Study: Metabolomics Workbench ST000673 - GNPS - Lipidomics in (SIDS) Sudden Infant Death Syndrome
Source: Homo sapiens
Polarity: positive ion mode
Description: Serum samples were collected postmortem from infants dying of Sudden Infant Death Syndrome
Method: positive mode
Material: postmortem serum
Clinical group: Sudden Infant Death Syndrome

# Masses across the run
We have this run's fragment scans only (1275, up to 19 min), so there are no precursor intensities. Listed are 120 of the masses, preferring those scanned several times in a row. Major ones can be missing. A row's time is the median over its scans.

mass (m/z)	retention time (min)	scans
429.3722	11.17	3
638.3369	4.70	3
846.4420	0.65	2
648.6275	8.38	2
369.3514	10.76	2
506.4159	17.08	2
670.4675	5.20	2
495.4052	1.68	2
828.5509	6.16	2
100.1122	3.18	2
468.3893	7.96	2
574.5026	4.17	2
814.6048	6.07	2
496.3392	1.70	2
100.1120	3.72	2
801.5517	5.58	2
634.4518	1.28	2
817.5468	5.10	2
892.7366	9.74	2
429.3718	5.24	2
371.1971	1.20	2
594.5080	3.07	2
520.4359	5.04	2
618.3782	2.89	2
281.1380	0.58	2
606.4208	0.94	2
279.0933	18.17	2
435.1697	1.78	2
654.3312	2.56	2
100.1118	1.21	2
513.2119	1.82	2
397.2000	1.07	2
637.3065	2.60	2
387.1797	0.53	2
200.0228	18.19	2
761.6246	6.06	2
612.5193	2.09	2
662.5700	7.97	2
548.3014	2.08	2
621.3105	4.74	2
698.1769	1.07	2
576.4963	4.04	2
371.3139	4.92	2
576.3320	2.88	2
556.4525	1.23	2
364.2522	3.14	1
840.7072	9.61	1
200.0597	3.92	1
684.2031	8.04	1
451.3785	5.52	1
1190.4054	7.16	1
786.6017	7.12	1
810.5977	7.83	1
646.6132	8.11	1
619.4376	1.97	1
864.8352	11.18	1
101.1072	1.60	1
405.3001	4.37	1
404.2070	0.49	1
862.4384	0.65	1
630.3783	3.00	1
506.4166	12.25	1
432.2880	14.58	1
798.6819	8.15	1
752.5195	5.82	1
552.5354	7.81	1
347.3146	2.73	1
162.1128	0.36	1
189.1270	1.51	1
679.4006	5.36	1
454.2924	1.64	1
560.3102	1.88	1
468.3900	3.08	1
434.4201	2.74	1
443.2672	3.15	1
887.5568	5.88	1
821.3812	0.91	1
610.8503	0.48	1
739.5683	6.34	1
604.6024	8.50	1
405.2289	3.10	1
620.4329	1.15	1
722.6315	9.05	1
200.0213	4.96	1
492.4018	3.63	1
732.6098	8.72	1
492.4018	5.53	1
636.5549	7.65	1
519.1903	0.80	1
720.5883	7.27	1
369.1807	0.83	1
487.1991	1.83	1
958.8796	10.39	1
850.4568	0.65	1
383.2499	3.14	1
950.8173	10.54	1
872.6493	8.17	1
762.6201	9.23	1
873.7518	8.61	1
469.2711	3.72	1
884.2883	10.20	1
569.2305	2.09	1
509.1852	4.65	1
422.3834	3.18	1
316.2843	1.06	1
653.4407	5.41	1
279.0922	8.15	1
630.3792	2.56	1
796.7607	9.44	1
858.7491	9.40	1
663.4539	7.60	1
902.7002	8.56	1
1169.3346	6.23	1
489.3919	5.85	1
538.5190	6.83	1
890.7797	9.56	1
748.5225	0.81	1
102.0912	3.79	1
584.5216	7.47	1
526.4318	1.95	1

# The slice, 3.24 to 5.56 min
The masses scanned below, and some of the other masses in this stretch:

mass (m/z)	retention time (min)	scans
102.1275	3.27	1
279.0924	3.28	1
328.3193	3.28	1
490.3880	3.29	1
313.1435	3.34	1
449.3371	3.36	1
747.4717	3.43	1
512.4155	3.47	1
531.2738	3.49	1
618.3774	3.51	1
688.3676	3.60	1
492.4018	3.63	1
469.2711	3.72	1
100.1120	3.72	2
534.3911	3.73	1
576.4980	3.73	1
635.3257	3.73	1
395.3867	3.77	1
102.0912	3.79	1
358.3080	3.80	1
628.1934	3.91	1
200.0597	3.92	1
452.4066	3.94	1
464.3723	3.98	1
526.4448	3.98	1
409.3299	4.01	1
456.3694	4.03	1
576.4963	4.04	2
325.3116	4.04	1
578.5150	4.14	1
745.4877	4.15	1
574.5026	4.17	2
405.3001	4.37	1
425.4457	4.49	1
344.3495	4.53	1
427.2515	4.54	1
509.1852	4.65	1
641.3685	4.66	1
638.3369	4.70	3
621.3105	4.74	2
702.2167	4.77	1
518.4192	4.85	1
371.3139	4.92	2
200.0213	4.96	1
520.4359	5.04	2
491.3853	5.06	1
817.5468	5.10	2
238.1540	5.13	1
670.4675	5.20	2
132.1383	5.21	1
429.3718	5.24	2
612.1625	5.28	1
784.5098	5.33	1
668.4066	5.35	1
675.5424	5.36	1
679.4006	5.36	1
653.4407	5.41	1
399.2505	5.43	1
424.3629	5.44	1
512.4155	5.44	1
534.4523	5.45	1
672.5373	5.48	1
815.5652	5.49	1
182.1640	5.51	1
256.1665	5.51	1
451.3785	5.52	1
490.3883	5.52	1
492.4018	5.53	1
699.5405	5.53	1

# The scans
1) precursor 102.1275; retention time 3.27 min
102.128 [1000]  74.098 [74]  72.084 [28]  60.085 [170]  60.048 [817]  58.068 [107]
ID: Tentative composition C6H16N+.

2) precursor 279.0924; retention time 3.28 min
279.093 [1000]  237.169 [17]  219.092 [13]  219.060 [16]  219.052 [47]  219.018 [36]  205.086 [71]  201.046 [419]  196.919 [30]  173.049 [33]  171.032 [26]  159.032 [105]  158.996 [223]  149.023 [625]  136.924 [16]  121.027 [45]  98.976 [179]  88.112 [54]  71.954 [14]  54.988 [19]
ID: Losses from the precursor: C6H6 to 201.046. Composition C18H16OP+; not identified further.

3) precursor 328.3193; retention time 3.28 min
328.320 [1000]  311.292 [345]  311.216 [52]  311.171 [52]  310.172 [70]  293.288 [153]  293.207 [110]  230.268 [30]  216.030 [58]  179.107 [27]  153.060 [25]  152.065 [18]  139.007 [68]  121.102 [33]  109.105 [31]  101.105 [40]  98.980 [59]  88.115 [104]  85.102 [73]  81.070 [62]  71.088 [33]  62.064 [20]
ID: Losses from the precursor: NH3 to 311.292. Composition C20H42NO2+; not identified further. A better scan would help confirm this.

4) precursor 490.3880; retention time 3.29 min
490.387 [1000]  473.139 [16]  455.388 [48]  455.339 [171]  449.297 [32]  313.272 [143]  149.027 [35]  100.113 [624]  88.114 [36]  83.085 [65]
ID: Likely formula C30H51NO4 ([M+H]+, ion C30H52NO4+). Confidence 0.74. Class: Steroids and steroid derivatives.

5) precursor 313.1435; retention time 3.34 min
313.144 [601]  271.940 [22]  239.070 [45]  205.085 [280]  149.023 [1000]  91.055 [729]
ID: Likely Benzyl butyl phthalate, CCCCOC(=O)c1ccccc1C(=O)OCc1ccccc1 or a close isomer (C19H20O4, [M+H]+). Confidence 0.81. Class: Benzene and substituted derivatives.
Candidates for C19H20O4 [M+H]+, with the chance of each:
- Benzyl butyl phthalate, CCCCOC(=O)c1ccccc1C(=O)OCc1ccccc1, p=0.45
- not listed, p=0.55

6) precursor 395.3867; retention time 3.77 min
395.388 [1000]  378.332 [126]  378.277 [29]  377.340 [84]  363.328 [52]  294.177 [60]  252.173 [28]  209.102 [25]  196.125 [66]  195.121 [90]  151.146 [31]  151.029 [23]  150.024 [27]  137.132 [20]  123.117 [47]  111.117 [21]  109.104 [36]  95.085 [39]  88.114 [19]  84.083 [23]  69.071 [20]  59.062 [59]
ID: Fragments with one fitting formula: 137.132 C10H17+, 123.117 C9H15+, 111.117 C8H15+, 69.071 C5H9+.

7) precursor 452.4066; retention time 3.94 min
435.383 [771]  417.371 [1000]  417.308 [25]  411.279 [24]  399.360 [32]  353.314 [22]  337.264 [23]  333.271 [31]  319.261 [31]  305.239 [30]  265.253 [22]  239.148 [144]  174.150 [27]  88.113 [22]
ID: Losses from the precursor: NH3 to 435.383, H2O + NH3 to 417.371. Likely formula C28H50O3 ([M+NH4]+, ion C28H54NO3+). Confidence 0.75.
Candidates for C28H50O3 [M+NH4]+, with the chance of each:
- 15-(5-nonylfuran-2-yl)pentadecanoic acid, CCCCCCCCCc1ccc(CCCCCCCCCCCCCCC(=O)O)o1, p=0.40
- not listed, p=0.60

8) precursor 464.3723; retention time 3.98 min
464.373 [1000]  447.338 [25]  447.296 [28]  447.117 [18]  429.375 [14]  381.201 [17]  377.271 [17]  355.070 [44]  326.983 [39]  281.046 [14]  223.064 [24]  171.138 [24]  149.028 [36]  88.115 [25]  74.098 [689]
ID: Tentative composition C28H50NO4+. A better scan would help confirm this.

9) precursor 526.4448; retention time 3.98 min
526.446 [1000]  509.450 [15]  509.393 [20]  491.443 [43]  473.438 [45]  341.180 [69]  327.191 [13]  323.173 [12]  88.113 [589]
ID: Fragments with one fitting formula: 88.113 C5H14N+. Ranked ion formulas (unconfirmed): C31H60NO5+ 0.24.

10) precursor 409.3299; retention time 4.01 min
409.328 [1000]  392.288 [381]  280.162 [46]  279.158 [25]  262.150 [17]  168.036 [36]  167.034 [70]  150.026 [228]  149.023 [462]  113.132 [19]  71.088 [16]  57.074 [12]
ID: Composition C23H46NaO4+; not identified further. This ion alone may not settle the call.

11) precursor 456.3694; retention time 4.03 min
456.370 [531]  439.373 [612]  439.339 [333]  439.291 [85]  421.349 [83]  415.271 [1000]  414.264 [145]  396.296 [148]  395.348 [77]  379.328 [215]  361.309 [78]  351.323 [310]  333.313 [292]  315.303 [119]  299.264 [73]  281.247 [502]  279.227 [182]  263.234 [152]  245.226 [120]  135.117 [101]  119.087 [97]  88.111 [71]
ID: Tentative composition C26H50NO5+. A better scan would help confirm this.

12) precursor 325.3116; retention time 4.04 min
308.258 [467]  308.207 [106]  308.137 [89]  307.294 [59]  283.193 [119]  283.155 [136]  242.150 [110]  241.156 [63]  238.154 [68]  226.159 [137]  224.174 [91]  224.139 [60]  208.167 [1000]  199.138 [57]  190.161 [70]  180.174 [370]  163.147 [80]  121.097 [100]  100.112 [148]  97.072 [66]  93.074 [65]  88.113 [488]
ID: Fragments with one fitting formula: 121.097 C4H13N2O2+, 100.112 C6H14N+, 88.113 C5H14N+.

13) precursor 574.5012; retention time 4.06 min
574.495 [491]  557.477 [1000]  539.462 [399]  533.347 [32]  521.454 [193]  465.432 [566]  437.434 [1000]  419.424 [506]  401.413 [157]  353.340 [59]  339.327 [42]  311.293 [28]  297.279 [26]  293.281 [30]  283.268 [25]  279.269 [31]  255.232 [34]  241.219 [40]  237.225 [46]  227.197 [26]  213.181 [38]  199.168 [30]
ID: Losses from the precursor: NH3 to 557.477. Likely formula C33H64O6 ([M+NH4]+, ion C33H68NO6+). Confidence 0.84. Class: Fatty Acyls.

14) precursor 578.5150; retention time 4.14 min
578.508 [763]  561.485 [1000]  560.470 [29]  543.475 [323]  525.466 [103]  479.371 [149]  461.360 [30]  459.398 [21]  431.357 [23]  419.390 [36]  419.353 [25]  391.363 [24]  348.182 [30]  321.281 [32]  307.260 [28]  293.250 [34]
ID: Ranked ion formulas (unconfirmed): C36H68NO4+ 0.86. If right, neutral C36H64O4, [M+NH4]+.

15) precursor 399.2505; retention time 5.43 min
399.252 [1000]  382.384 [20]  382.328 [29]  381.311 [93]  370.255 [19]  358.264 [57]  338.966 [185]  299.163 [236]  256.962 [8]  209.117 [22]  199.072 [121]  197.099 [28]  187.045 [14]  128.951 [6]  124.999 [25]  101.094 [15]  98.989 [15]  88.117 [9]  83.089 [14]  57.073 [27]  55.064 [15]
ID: Likely Tri(butoxyethyl)phosphate, CCCCOCCOP(=O)(OCCOCCCC)OCCOCCCC or a close isomer (C18H39O7P, [M+H]+).

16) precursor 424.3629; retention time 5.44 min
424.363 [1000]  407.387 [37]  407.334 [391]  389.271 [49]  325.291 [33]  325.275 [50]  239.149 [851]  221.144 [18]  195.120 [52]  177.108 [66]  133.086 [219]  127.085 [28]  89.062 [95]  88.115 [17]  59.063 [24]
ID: Tentative composition C22H50NO6+. This spectrum alone may not be enough to confirm it. Confidence 0.74.
Candidates for C22H46O6 [M+NH4]+, with the chance of each:
- Laureth-5, CCCCCCCCCCCCOCCOCCOCCOCCOCCO, p=0.15
- CCCCCCCCCCC(C)OCCOCCOCCOCCOCCO, p=0.13
- CCCCCCCCCC(CC)OCCOCCOCCOCCOCCO, p=0.06
- not listed, p=0.66

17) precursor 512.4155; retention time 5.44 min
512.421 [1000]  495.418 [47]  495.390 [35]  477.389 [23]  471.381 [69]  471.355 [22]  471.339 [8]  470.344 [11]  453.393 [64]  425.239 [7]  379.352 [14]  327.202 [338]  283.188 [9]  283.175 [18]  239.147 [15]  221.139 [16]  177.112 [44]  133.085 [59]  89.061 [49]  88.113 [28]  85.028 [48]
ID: Losses from the precursor: NH3 to 495.390. Fragments with one fitting formula: 89.061 C4H9O2+, 88.113 C5H14N+, 85.028 C4H5O2+.

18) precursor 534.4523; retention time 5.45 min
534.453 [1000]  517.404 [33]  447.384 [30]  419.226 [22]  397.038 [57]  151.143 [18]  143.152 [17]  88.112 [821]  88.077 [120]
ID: Fragments with one fitting formula: 88.112 C5H14N+, 88.077 C4H10NO+. Ranked ion formulas (unconfirmed): C33H60NO4+ 0.66.

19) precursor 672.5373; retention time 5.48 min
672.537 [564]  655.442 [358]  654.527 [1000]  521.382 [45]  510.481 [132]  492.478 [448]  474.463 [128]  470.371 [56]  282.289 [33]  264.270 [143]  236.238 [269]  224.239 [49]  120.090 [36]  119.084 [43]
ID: Losses from the precursor: H2O to 654.527, C6H12O6 to 492.478. Likely the lipid HexCer 32:1;O2 (C38H73NO8, [M+H]+). Confidence 0.77.

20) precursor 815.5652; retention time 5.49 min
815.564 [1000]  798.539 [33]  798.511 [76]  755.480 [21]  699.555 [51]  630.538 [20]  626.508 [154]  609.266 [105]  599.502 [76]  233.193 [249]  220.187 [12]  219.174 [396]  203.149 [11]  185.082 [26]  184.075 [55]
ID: Tentative composition C44H81NO10P+.

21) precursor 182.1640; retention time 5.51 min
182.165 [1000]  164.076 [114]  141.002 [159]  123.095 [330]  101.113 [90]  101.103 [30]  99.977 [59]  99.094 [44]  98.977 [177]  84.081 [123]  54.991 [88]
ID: Tentative composition C10H20N3+. This spectrum alone may not be enough to confirm it.

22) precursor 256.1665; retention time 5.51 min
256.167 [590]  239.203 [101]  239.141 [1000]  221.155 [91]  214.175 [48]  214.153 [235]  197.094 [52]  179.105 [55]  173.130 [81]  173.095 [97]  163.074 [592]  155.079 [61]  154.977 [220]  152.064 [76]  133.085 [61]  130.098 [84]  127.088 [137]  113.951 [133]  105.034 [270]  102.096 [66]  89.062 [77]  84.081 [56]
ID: Losses from the precursor: NH3 to 239.141. Fragments with one fitting formula: 84.081 C5H10N+.

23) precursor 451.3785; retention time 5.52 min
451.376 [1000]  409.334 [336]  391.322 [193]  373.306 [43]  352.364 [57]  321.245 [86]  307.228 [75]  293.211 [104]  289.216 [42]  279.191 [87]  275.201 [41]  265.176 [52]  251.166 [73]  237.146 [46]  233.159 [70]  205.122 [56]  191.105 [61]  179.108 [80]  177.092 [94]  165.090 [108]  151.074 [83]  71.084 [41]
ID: Losses from the precursor: C3H6 to 409.334. Ranked ion formulas (unconfirmed): C28H51O4+ 0.76. If right, neutral C28H50O4, [M+H]+.

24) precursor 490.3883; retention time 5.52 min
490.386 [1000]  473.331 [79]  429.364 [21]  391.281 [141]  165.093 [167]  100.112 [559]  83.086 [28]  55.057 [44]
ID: Fragments with one fitting formula: 100.112 C6H14N+, 83.086 C6H11+.

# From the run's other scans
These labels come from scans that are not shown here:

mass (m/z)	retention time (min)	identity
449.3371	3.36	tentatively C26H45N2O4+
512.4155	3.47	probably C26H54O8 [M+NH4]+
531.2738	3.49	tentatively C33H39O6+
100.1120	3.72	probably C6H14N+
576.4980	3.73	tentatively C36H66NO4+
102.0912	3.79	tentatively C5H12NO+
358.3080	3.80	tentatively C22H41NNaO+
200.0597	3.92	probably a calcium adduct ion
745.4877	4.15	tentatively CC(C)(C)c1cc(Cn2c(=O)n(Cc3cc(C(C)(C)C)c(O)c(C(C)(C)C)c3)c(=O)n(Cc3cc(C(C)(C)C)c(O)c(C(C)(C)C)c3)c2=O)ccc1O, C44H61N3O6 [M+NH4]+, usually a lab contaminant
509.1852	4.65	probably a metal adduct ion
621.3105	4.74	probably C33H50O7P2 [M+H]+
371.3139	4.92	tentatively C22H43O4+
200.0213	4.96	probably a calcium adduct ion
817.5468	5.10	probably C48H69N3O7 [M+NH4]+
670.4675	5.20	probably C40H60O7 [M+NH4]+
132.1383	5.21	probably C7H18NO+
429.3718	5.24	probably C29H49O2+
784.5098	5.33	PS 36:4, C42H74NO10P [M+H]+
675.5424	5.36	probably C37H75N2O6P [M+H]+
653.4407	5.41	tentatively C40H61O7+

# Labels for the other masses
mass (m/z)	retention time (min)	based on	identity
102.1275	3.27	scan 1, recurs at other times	tentatively C6H16N+ (perhaps background, or a peak's tail)
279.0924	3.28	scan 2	probably C18H16OP+
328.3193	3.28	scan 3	probably C20H42NO2+
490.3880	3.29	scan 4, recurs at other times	probably C30H51NO4 [M+H]+ (perhaps background, or a peak's tail)
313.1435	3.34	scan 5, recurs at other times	likely Benzyl butyl phthalate or an isomer, C19H20O4 [M+H]+, usually a lab contaminant (perhaps background, or a peak's tail)
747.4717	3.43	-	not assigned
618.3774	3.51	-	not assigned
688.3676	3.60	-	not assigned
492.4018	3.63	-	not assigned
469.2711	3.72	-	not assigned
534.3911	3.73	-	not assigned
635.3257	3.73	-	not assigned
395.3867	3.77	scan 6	not assigned
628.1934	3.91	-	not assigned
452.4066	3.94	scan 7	probably C28H50O3 [M+NH4]+
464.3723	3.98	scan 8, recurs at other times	tentatively C28H50NO4+ (perhaps background, or a peak's tail)
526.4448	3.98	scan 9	not assigned
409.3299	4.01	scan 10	probably C23H46NaO4+
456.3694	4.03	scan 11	tentatively C26H50NO5+
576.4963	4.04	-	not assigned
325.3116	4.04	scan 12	not assigned
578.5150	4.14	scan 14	not assigned
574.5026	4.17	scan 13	probably C33H64O6 [M+NH4]+
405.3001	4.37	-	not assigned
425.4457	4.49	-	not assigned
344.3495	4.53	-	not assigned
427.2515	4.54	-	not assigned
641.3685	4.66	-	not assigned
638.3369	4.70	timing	probably [M+NH4]+ of the molecule that gives 621.3105 (C33H50O7P2)
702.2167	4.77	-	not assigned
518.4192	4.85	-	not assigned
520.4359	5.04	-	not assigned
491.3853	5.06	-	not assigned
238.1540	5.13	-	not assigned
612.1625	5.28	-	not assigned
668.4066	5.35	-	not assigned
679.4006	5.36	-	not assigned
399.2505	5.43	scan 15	likely Tri(butoxyethyl)phosphate or an isomer, C18H39O7P [M+H]+, usually a lab contaminant
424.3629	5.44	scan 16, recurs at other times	tentatively C22H50NO6+ (perhaps background, or a peak's tail)
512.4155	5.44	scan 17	not assigned
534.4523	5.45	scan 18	not assigned
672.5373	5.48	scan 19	likely HexCer 32:1;O2, C38H73NO8 [M+H]+
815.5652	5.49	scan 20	perhaps an isotope peak of C44H81NO10P+
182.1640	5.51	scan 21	tentatively C10H20N3+
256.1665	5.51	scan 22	not assigned
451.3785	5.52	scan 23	not assigned
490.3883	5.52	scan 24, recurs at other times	not assigned (perhaps background, or a peak's tail)
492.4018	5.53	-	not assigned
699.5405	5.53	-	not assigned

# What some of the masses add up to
- At 4.74 min, 2 masses probably come from one molecule, C33H50O7P2: 621.3105 [M+H]+ and 638.3369 [M+NH4]+.